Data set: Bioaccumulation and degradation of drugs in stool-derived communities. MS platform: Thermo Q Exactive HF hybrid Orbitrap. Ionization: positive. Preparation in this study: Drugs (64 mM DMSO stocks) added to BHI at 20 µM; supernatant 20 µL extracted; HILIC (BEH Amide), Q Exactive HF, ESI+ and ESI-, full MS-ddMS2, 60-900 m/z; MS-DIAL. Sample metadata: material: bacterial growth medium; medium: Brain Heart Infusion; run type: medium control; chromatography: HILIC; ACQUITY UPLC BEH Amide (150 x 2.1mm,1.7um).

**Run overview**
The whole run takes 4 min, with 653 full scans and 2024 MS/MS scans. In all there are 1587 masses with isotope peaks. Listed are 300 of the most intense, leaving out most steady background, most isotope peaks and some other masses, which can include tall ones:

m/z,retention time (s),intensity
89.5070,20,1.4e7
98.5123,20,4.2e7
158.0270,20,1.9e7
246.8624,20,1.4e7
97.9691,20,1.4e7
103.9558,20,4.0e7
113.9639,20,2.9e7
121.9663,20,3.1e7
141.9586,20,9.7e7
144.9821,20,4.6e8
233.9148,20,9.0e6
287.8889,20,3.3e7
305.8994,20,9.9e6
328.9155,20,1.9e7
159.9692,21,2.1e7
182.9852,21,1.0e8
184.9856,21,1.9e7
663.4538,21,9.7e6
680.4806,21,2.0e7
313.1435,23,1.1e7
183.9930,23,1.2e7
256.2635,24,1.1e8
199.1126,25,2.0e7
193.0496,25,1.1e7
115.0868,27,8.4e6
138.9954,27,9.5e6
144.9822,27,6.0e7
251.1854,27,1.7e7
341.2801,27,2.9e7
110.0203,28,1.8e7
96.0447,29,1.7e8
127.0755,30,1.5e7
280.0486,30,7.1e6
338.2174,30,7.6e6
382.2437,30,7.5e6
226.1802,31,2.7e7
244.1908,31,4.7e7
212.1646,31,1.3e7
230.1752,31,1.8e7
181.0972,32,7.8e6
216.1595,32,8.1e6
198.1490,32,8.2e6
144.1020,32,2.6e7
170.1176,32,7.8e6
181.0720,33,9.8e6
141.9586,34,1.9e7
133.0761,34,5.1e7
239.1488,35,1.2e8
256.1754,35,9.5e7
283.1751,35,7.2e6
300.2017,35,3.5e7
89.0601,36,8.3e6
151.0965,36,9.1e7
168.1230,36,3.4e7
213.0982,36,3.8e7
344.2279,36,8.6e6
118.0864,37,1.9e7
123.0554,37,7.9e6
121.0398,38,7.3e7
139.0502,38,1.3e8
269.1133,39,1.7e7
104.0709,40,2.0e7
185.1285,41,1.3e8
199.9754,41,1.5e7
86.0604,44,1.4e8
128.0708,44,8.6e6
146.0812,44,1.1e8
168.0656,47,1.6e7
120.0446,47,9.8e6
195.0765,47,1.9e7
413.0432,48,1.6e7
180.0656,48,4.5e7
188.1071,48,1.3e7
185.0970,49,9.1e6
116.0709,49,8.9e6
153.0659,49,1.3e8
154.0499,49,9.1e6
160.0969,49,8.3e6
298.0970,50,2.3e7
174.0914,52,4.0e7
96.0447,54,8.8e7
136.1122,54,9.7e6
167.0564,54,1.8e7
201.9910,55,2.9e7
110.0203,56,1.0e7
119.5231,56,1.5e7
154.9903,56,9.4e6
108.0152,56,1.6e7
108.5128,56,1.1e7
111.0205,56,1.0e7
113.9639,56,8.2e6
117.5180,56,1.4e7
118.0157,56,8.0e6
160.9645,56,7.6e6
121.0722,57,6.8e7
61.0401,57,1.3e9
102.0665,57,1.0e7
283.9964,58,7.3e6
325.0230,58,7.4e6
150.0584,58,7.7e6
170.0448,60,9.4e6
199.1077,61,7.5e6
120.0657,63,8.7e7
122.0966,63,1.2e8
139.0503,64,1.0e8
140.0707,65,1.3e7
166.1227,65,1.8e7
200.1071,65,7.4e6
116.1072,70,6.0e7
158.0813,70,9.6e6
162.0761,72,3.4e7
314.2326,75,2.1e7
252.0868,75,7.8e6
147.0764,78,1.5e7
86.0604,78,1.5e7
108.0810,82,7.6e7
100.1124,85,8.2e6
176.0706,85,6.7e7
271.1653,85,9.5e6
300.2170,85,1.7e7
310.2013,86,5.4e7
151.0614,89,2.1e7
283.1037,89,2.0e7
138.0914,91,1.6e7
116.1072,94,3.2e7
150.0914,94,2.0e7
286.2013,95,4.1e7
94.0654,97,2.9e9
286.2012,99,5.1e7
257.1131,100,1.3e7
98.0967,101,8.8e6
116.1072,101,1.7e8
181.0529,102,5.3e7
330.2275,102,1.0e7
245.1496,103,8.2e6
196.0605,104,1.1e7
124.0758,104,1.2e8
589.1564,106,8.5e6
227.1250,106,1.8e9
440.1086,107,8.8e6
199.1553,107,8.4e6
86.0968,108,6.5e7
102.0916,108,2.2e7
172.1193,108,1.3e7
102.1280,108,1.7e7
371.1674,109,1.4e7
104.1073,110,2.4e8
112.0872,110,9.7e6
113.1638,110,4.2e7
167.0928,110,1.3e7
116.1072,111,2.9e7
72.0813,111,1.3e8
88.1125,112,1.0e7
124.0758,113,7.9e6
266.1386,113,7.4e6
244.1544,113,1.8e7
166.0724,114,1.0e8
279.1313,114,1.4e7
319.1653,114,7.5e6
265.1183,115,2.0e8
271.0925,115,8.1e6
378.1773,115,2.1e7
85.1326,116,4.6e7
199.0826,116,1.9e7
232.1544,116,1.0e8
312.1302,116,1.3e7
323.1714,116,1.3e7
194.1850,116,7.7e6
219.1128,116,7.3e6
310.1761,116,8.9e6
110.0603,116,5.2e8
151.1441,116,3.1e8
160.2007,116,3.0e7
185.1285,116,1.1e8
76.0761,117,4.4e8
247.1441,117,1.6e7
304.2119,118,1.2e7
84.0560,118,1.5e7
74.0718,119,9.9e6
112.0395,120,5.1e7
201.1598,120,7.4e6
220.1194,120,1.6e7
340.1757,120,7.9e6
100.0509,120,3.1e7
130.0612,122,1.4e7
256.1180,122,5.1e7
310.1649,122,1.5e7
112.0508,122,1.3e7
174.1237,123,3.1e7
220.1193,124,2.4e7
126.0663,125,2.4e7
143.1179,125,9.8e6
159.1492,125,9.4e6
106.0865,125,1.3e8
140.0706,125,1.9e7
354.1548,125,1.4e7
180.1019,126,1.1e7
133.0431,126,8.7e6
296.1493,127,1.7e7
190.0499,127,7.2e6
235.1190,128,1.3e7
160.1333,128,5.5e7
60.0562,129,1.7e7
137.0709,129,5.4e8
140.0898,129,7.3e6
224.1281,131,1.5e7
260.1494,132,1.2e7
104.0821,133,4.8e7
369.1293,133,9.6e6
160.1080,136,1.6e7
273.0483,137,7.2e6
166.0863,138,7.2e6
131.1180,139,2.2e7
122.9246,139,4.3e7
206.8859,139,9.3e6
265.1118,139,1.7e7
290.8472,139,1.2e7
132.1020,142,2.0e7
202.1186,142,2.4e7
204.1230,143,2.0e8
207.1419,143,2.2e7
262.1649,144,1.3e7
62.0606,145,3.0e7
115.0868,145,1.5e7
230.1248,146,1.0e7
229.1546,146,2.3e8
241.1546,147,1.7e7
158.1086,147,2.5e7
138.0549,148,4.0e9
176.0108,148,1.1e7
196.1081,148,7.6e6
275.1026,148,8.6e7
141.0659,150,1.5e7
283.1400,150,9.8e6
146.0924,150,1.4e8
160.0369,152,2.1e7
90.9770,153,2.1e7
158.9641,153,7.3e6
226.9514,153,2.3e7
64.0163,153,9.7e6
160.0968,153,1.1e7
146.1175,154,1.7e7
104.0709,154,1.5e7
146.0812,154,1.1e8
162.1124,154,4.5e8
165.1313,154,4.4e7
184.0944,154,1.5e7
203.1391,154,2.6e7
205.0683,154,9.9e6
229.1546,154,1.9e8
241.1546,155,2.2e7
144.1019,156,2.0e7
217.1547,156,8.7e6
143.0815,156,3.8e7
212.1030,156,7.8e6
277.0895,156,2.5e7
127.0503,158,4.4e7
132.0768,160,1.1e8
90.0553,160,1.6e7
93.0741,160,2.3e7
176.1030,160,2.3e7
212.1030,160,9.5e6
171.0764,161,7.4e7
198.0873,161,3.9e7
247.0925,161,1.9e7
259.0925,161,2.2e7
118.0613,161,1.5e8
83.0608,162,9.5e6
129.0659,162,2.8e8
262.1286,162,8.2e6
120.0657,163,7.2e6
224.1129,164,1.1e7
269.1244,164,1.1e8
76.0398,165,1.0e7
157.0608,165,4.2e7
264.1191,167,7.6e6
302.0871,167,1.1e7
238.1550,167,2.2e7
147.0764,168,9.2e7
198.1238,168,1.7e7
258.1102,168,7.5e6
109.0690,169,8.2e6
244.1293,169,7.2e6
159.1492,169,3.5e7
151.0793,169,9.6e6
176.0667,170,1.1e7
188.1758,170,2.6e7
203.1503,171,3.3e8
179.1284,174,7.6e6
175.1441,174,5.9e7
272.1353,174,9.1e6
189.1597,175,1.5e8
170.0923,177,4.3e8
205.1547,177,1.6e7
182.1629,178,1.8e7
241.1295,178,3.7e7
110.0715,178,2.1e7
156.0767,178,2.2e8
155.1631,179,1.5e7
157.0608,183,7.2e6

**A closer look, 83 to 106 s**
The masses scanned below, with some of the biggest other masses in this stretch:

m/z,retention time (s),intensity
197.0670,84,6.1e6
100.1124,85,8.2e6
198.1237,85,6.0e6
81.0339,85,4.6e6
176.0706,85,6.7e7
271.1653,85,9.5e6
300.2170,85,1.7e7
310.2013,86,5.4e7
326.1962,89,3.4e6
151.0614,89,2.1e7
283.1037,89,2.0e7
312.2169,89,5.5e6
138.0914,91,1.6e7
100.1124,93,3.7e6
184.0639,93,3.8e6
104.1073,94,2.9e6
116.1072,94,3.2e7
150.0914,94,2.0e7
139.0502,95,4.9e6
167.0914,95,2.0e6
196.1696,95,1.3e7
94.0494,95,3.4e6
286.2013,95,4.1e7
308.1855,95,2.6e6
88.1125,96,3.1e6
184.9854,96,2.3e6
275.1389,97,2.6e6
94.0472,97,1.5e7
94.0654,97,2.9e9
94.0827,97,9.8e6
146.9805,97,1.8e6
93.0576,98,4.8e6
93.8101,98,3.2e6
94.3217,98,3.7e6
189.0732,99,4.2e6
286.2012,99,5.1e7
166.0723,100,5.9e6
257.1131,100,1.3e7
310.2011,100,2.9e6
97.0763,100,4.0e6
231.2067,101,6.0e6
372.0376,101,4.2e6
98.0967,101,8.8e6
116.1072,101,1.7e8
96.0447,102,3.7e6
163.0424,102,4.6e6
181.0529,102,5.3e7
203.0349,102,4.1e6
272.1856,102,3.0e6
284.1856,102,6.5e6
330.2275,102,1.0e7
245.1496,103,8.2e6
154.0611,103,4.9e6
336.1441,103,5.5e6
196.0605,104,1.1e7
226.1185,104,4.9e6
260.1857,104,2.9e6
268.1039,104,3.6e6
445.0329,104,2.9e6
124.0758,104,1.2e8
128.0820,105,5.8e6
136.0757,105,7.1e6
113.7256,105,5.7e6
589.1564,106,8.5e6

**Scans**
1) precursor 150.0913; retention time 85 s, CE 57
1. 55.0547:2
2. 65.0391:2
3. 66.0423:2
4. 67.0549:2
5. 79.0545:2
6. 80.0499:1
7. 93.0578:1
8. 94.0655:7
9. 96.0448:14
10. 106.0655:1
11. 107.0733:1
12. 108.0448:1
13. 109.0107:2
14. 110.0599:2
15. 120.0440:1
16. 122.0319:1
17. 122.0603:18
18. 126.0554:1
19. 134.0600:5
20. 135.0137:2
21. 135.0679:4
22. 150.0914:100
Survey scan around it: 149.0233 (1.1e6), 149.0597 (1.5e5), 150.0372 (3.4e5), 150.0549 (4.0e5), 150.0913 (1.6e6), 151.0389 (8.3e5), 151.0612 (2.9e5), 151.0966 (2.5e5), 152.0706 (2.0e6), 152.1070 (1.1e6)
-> The ion is C9H12NO+. Estimated probability 0.97.
Peak assignments:
55.0547 C4H7+
65.0391 C5H5+
67.0549 C5H7+
79.0545 C6H7+
80.0499 C5H6N+
94.0655 C6H8N+
96.0448 C5H6NO+
106.0655 C7H8N+
108.0448 C6H6NO+
110.0599 C6H8NO+
120.0440 C7H6NO+
122.0603 C7H8NO+
134.0600 C8H8NO+
135.0679 C8H9NO+•
150.0914 C9H12NO+ precursor

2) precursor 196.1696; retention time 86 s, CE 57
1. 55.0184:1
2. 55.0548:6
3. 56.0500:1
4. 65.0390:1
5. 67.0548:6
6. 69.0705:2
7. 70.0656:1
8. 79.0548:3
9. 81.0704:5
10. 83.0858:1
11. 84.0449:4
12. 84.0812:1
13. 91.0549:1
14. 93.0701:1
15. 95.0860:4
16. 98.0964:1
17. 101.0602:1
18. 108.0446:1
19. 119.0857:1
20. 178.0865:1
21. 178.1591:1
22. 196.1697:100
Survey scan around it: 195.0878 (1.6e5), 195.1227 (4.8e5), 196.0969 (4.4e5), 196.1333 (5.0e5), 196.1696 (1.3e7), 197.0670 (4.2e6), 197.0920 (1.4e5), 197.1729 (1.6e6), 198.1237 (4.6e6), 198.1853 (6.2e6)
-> Likely formula C12H21NO ([M+H]+, ion C12H22NO+). Estimated probability 0.74.
Candidates for C12H21NO [M+H]+, with the chance of each:
5-[(E)-oct-1-enyl]pyrrolidin-2-one, CCCCCCC=CC1CCC(=O)N1 (16%)
something else (84%)
Peak assignments:
55.0184 C3H3O+
55.0548 C4H7+
56.0500 C3H6N+
65.0390 C5H5+
67.0548 C5H7+
69.0705 C5H9+
70.0656 C4H8N+
79.0548 C6H7+
81.0704 C6H9+
83.0858 C6H11+
84.0449 C4H6NO+
84.0812 C5H10N+
91.0549 C7H7+
93.0701 C7H9+
95.0860 C7H11+
98.0964 C6H12N+
119.0857 C9H11+
178.1591 C12H20N+
196.1697 C12H22NO+ precursor

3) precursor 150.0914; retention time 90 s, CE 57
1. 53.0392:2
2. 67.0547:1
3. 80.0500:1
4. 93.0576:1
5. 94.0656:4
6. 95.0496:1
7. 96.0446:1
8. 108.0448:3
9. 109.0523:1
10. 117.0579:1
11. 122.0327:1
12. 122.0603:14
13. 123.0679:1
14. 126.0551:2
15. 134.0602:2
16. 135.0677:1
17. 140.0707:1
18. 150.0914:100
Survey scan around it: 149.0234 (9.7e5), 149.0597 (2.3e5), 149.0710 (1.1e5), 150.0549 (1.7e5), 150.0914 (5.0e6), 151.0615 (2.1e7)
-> The ion is C9H12NO+. A better scan would help confirm this. Estimated probability 0.95.
Peak assignments:
53.0392 C4H5+
67.0547 C5H7+
80.0500 C5H6N+
94.0656 C6H8N+
95.0496 C6H7O+
96.0446 C5H6NO+
108.0448 C6H6NO+
122.0603 C7H8NO+
134.0602 C8H8NO+
150.0914 C9H12NO+ precursor

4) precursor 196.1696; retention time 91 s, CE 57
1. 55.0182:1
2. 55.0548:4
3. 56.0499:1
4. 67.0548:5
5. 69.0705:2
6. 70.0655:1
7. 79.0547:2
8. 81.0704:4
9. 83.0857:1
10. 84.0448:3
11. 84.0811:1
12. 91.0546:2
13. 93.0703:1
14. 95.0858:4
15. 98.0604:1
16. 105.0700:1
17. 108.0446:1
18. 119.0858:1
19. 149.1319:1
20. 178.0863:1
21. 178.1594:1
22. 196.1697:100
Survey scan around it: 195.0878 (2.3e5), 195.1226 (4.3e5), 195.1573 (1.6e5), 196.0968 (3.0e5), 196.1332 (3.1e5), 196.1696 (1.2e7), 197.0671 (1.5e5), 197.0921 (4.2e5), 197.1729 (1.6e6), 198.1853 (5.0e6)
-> Likely formula C12H21NO ([M+H]+, ion C12H22NO+). Estimated probability 0.74.
Candidates for C12H21NO [M+H]+, with the chance of each:
5-[(E)-oct-1-enyl]pyrrolidin-2-one, CCCCCCC=CC1CCC(=O)N1 (16%)
something else (84%)
Peak assignments:
55.0182 C3H3O+
55.0548 C4H7+
56.0499 C3H6N+
67.0548 C5H7+
69.0705 C5H9+
70.0655 C4H8N+
79.0547 C6H7+
81.0704 C6H9+
83.0857 C6H11+
84.0448 C4H6NO+
84.0811 C5H10N+
91.0546 C7H7+
93.0703 C7H9+
95.0858 C7H11+
98.0604 C5H8NO+
105.0700 C8H9+
119.0858 C9H11+
149.1319 C11H17+
178.1594 C12H20N+
196.1697 C12H22NO+ precursor

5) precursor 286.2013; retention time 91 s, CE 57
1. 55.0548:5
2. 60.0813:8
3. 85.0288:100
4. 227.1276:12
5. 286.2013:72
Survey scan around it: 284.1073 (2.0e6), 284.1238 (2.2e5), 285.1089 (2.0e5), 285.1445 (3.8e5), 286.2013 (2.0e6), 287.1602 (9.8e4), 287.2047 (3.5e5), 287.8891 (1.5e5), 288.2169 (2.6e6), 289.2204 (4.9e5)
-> The ion is C15H28NO4+. Estimated probability 1.00. Class: Fatty Acyls.
Peak assignments:
55.0548 C4H7+
60.0813 C3H10N+
85.0288 C4H5O2+
227.1276 C12H19O4+
286.2013 C15H28NO4+ precursor

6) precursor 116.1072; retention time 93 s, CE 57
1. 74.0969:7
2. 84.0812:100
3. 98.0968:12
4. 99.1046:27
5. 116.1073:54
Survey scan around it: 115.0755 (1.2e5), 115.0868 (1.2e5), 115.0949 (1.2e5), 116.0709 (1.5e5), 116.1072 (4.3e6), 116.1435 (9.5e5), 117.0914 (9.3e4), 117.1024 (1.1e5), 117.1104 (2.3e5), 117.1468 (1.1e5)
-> The ion is C6H14NO+. Estimated probability 1.00.
Peak assignments:
74.0969 C4H12N+
84.0812 C5H10N+
98.0968 C6H12N+
116.1073 C6H14NO+ precursor

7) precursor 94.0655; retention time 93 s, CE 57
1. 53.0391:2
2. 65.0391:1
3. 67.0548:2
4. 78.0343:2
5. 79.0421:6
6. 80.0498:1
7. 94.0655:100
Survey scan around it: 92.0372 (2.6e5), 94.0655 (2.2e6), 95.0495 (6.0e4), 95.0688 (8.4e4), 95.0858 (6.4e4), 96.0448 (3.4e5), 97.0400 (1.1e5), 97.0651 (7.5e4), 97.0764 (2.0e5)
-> The ion is C6H8N+. Estimated probability 0.99. Class: Pyridines and derivatives.
Peak assignments:
53.0391 C4H5+
65.0391 C5H5+
67.0548 C5H7+
78.0343 C5H4N+
79.0421 C5H5N+•
80.0498 C5H6N+
94.0655 C6H8N+ precursor

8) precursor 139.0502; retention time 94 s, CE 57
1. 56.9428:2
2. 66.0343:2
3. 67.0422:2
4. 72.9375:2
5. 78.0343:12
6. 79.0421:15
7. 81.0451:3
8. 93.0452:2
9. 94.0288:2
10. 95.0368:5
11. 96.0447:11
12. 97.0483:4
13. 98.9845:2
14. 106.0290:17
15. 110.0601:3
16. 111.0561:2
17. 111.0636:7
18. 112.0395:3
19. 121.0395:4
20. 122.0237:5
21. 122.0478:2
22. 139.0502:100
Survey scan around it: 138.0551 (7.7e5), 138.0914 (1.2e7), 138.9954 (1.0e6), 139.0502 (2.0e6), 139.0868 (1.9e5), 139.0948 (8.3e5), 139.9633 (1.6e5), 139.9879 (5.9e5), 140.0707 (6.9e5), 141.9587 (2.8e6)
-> The ion is C6H7N2O2+. Estimated probability 1.00. Class: Pyridines and derivatives. The spectrum may be mixed.
Peak assignments:
66.0343 C4H4N+
78.0343 C5H4N+
79.0421 C5H5N+•
93.0452 C5H5N2+
94.0288 C5H4NO+
95.0368 C5H5NO+•
96.0447 C5H6NO+
111.0561 C5H7N2O+
112.0395 C5H6NO2+
121.0395 C6H5N2O+
122.0237 C6H4NO2+
122.0478 C6H6N2O+•
139.0502 C6H7N2O2+ precursor

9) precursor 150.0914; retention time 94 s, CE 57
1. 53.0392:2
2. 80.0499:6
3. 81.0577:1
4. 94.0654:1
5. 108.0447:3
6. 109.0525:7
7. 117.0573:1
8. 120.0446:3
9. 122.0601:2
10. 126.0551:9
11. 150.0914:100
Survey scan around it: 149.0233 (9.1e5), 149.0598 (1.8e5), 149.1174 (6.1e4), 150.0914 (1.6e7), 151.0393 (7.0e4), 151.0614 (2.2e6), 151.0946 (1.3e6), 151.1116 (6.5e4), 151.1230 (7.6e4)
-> The ion is C9H12NO+. Estimated probability 0.97.
Peak assignments:
53.0392 C4H5+
80.0499 C5H6N+
94.0654 C6H8N+
108.0447 C6H6NO+
109.0525 C6H7NO+•
120.0446 C7H6NO+
122.0601 C7H8NO+
150.0914 C9H12NO+ precursor

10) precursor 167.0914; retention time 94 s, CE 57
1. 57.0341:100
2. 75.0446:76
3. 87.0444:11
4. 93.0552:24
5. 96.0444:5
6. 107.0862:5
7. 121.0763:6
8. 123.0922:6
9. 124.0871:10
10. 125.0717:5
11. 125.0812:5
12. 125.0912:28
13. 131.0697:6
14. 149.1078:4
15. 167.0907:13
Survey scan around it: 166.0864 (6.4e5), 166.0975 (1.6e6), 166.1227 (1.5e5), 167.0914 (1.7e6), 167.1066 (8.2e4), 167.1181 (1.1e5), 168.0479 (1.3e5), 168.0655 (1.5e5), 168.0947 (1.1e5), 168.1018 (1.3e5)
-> [M+H]+ of C6H14O5; best candidate, uncertain: Diglycerol, OCC(O)COCC(O)CO. Estimated probability 0.70. Class: Glycerolipids.
Candidates for C6H14O5 [M+H]+, with the chance of each:
Diglycerol, OCC(O)COCC(O)CO (70%)
something else (30%)
Peak assignments:
57.0341 C3H5O+
75.0446 C3H7O2+
87.0444 C4H7O2+
93.0552 C3H9O3+
131.0697 C6H11O3+
167.0907 C6H15O5+ precursor

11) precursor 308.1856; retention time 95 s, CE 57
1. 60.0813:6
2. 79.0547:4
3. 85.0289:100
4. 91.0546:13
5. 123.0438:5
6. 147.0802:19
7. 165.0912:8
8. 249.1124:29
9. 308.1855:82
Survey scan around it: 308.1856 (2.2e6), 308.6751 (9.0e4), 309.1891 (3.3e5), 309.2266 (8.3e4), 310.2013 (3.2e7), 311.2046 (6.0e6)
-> The ion is C17H26NO4+. Estimated probability 1.00.
Peak assignments:
60.0813 C3H10N+
85.0289 C4H5O2+
91.0546 C7H7+
123.0438 C7H7O2+
147.0802 C10H11O+
165.0912 C10H13O2+
249.1124 C14H17O4+
308.1855 C17H26NO4+ precursor

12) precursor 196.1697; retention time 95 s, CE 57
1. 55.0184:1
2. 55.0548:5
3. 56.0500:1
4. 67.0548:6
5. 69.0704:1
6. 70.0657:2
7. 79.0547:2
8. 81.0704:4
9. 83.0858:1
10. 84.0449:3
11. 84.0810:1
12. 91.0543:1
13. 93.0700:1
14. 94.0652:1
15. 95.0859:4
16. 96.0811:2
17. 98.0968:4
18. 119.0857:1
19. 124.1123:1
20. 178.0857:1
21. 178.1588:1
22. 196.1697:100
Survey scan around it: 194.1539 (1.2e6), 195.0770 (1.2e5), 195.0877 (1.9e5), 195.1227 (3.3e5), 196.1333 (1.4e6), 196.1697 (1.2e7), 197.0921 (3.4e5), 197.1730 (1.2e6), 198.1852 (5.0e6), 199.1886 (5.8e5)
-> Likely formula C12H21NO ([M+H]+, ion C12H22NO+). Estimated probability 0.73.
Candidates for C12H21NO [M+H]+, with the chance of each:
5-[(E)-oct-1-enyl]pyrrolidin-2-one, CCCCCCC=CC1CCC(=O)N1 (16%)
something else (84%)
Peak assignments:
55.0184 C3H3O+
55.0548 C4H7+
56.0500 C3H6N+
67.0548 C5H7+
69.0704 C5H9+
70.0657 C4H8N+
79.0547 C6H7+
81.0704 C6H9+
83.0858 C6H11+
84.0449 C4H6NO+
84.0810 C5H10N+
91.0543 C7H7+
93.0700 C7H9+
94.0652 C6H8N+
95.0859 C7H11+
96.0811 C6H10N+
98.0968 C6H12N+
119.0857 C9H11+
124.1123 C8H14N+
178.1588 C12H20N+
196.1697 C12H22NO+ precursor

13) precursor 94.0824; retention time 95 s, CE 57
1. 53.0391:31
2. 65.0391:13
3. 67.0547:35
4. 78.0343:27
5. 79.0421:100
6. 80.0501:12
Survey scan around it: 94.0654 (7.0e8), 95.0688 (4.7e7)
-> No annotation. The spectrum may be mixed.

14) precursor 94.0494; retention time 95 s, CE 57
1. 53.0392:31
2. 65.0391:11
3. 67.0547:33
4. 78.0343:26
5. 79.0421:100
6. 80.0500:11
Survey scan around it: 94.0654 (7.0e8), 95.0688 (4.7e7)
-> No annotation. The spectrum may be mixed.

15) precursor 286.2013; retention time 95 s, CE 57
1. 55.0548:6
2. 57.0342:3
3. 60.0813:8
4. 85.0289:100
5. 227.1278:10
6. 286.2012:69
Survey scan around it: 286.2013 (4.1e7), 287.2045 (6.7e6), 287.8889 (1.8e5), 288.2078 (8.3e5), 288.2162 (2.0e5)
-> The ion is C15H28NO4+. Estimated probability 1.00.
Peak assignments:
55.0548 C4H7+
60.0813 C3H10N+
85.0289 C4H5O2+
227.1278 C12H19O4+
286.2012 C15H28NO4+ precursor

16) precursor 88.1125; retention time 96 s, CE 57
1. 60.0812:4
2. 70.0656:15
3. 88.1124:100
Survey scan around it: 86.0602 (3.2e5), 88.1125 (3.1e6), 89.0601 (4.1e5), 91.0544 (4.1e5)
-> Likely formula C5H13N ([M+H]+, ion C5H14N+).

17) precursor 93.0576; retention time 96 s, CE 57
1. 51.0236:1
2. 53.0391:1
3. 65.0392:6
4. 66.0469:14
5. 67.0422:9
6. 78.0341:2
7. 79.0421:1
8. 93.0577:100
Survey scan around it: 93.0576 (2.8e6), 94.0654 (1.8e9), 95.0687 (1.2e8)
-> Losses from the precursor: HCN to 66.0469. Fragments with one fitting formula: 78.0341 C5H4N+, 65.0392 C5H5+, 53.0391 C4H5+.

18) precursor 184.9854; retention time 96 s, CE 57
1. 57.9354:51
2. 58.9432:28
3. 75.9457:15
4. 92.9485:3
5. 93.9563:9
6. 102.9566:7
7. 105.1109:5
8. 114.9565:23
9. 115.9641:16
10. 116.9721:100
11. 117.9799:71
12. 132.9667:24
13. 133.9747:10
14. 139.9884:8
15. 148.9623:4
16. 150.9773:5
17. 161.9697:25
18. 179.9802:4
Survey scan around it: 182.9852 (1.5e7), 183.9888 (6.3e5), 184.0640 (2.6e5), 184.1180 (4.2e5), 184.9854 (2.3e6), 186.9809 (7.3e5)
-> Reads as inorganic or metal-containing ion. Estimated probability 0.80.

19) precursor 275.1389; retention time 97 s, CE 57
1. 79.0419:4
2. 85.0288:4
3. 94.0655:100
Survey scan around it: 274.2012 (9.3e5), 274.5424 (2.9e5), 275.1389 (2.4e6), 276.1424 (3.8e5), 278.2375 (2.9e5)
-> Tentative composition C15H19N2O3+. Estimated probability 0.50.
Peak assignments:
94.0655 C6H8N+

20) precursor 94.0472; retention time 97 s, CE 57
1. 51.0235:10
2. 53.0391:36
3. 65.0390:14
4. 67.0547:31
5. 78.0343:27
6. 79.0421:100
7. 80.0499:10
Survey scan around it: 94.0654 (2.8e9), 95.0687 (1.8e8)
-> Unassigned. The spectrum may be mixed.

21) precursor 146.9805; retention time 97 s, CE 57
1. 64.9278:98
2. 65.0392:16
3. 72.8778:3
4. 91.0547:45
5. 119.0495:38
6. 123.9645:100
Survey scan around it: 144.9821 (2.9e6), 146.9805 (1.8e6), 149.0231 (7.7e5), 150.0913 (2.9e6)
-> Reads as inorganic or metal-containing ion. Estimated probability 0.80.

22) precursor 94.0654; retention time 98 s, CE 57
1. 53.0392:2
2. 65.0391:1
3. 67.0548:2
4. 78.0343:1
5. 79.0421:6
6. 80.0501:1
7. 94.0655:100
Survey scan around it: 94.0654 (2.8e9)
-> The ion is C6H8N+. Estimated probability 0.99. Class: Pyridines and derivatives.
Peak assignments:
53.0392 C4H5+
65.0391 C5H5+
67.0548 C5H7+
78.0343 C5H4N+
79.0421 C5H5N+•
80.0501 C5H6N+
94.0655 C6H8N+ precursor

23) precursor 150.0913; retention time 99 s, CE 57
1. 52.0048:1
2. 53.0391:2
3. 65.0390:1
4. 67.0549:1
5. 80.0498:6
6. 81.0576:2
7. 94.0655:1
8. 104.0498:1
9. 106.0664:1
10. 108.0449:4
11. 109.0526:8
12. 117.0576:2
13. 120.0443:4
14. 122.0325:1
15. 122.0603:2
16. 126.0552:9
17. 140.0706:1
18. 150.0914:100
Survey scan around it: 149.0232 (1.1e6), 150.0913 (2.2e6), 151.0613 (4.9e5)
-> The ion is C9H12NO+. Estimated probability 0.97.
Peak assignments:
53.0391 C4H5+
65.0390 C5H5+
67.0549 C5H7+
80.0498 C5H6N+
94.0655 C6H8N+
104.0498 C7H6N+
106.0664 C7H8N+
108.0449 C6H6NO+
109.0526 C6H7NO+•
117.0576 C8H7N+•
120.0443 C7H6NO+
122.0603 C7H8NO+
150.0914 C9H12NO+ precursor

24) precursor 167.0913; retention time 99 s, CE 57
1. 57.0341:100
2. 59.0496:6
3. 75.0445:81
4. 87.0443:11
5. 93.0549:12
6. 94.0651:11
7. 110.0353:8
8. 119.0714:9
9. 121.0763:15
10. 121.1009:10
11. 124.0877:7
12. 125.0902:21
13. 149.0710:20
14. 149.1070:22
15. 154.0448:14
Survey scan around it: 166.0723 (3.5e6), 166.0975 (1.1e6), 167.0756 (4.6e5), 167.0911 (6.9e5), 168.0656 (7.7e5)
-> Likely formula C6H14O5 ([M+H]+, ion C6H15O5+). This spectrum alone may not be enough to confirm it. Estimated probability 0.70.
Candidates for C6H14O5 [M+H]+, with the chance of each:
Diglycerol, OCC(O)COCC(O)CO (51%)
something else (49%)
Peak assignments:
57.0341 C3H5O+
59.0496 C3H7O+
75.0445 C3H7O2+
87.0443 C4H7O2+
93.0549 C3H9O3+
119.0714 C5H11O3+

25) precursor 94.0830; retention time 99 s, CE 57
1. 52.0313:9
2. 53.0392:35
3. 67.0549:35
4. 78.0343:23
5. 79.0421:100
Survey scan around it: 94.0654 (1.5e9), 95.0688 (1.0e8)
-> Unknown. The spectrum may be mixed.

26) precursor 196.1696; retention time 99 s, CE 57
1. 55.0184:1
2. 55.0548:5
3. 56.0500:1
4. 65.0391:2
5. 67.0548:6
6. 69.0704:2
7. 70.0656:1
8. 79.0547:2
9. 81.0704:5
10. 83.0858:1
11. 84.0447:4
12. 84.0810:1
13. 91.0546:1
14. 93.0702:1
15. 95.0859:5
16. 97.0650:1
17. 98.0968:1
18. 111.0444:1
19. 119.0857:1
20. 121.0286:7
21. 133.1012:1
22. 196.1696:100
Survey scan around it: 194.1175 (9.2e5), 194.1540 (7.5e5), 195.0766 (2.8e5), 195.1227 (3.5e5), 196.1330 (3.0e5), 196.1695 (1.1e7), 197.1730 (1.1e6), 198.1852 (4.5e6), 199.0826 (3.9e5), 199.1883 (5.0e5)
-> Likely formula C12H21NO ([M+H]+, ion C12H22NO+). Estimated probability 0.72.
Candidates for C12H21NO [M+H]+, with the chance of each:
5-[(E)-oct-1-enyl]pyrrolidin-2-one, CCCCCCC=CC1CCC(=O)N1 (16%)
something else (84%)
Peak assignments:
55.0184 C3H3O+
55.0548 C4H7+
56.0500 C3H6N+
65.0391 C5H5+
67.0548 C5H7+
69.0704 C5H9+
70.0656 C4H8N+
79.0547 C6H7+
81.0704 C6H9+
83.0858 C6H11+
84.0447 C4H6NO+
84.0810 C5H10N+
91.0546 C7H7+
93.0702 C7H9+
95.0859 C7H11+
97.0650 C6H9O+
98.0968 C6H12N+
119.0857 C9H11+
133.1012 C10H13+
196.1696 C12H22NO+ precursor

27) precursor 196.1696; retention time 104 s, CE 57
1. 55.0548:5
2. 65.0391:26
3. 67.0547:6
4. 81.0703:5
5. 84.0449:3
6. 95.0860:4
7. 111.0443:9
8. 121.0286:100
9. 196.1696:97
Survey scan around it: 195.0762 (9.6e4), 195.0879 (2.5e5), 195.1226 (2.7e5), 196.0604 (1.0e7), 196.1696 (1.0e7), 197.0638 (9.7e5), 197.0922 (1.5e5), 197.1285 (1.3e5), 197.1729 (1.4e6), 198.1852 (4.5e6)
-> The ion is C12H22NO+. The spectrum may be mixed.

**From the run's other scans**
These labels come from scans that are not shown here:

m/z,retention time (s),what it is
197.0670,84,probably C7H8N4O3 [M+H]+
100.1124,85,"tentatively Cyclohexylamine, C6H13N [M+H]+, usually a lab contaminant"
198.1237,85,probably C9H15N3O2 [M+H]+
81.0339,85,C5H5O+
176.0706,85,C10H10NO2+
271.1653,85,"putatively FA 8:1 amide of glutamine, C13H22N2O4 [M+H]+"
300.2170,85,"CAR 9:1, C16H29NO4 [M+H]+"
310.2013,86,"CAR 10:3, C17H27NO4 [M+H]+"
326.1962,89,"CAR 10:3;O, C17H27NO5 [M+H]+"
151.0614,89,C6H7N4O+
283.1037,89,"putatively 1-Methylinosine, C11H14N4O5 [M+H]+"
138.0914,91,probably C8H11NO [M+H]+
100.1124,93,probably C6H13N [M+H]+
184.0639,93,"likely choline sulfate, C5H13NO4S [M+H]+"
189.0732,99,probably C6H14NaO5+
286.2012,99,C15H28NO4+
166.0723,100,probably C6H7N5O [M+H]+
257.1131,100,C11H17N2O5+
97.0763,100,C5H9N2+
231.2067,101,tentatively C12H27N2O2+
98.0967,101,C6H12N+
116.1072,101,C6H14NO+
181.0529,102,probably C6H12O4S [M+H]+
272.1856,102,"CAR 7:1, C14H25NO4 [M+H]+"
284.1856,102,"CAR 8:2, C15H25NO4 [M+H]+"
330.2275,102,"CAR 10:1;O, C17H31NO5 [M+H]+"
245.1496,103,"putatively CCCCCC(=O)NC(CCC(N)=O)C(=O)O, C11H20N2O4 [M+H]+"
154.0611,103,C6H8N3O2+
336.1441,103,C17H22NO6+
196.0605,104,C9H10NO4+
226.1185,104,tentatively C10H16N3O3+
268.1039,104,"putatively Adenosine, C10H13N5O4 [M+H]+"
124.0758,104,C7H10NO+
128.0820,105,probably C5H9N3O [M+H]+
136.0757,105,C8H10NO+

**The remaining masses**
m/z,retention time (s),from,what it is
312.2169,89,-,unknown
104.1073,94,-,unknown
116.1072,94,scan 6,C6H14NO+
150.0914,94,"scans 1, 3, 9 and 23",C9H12NO+
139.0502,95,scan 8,C6H7N2O2+ (the spectrum may be mixed)
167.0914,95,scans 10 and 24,"tentatively Diglycerol, C6H14O5 [M+H]+"
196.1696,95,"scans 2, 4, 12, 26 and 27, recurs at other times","probably C12H21NO [M+H]+ (perhaps background, or a peak's tail)"
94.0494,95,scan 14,unknown
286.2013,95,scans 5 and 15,C15H28NO4+
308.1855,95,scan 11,C17H26NO4+
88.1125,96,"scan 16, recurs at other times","probably C5H13N [M+H]+ (perhaps background, or a peak's tail)"
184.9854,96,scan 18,probably an inorganic or metal-containing ion
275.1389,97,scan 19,tentatively C15H19N2O3+
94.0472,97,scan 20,unknown
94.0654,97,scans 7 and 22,C6H8N+
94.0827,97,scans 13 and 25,unknown
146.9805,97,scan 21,probably an inorganic or metal-containing ion
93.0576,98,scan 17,unknown
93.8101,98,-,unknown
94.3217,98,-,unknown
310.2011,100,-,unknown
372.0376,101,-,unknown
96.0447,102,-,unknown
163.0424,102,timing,probably [M+H-H2O]+ of the molecule that gives 181.0529 (C6H12O4S)
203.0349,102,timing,probably [M+Na]+ of the molecule that gives 181.0529 (C6H12O4S)
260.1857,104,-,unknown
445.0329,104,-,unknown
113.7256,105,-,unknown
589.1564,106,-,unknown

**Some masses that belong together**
- At 102 s, 3 masses probably come from one molecule, C6H12O4S: 181.0529 [M+H]+, 203.0349 [M+Na]+ and 163.0424 [M+H-H2O]+.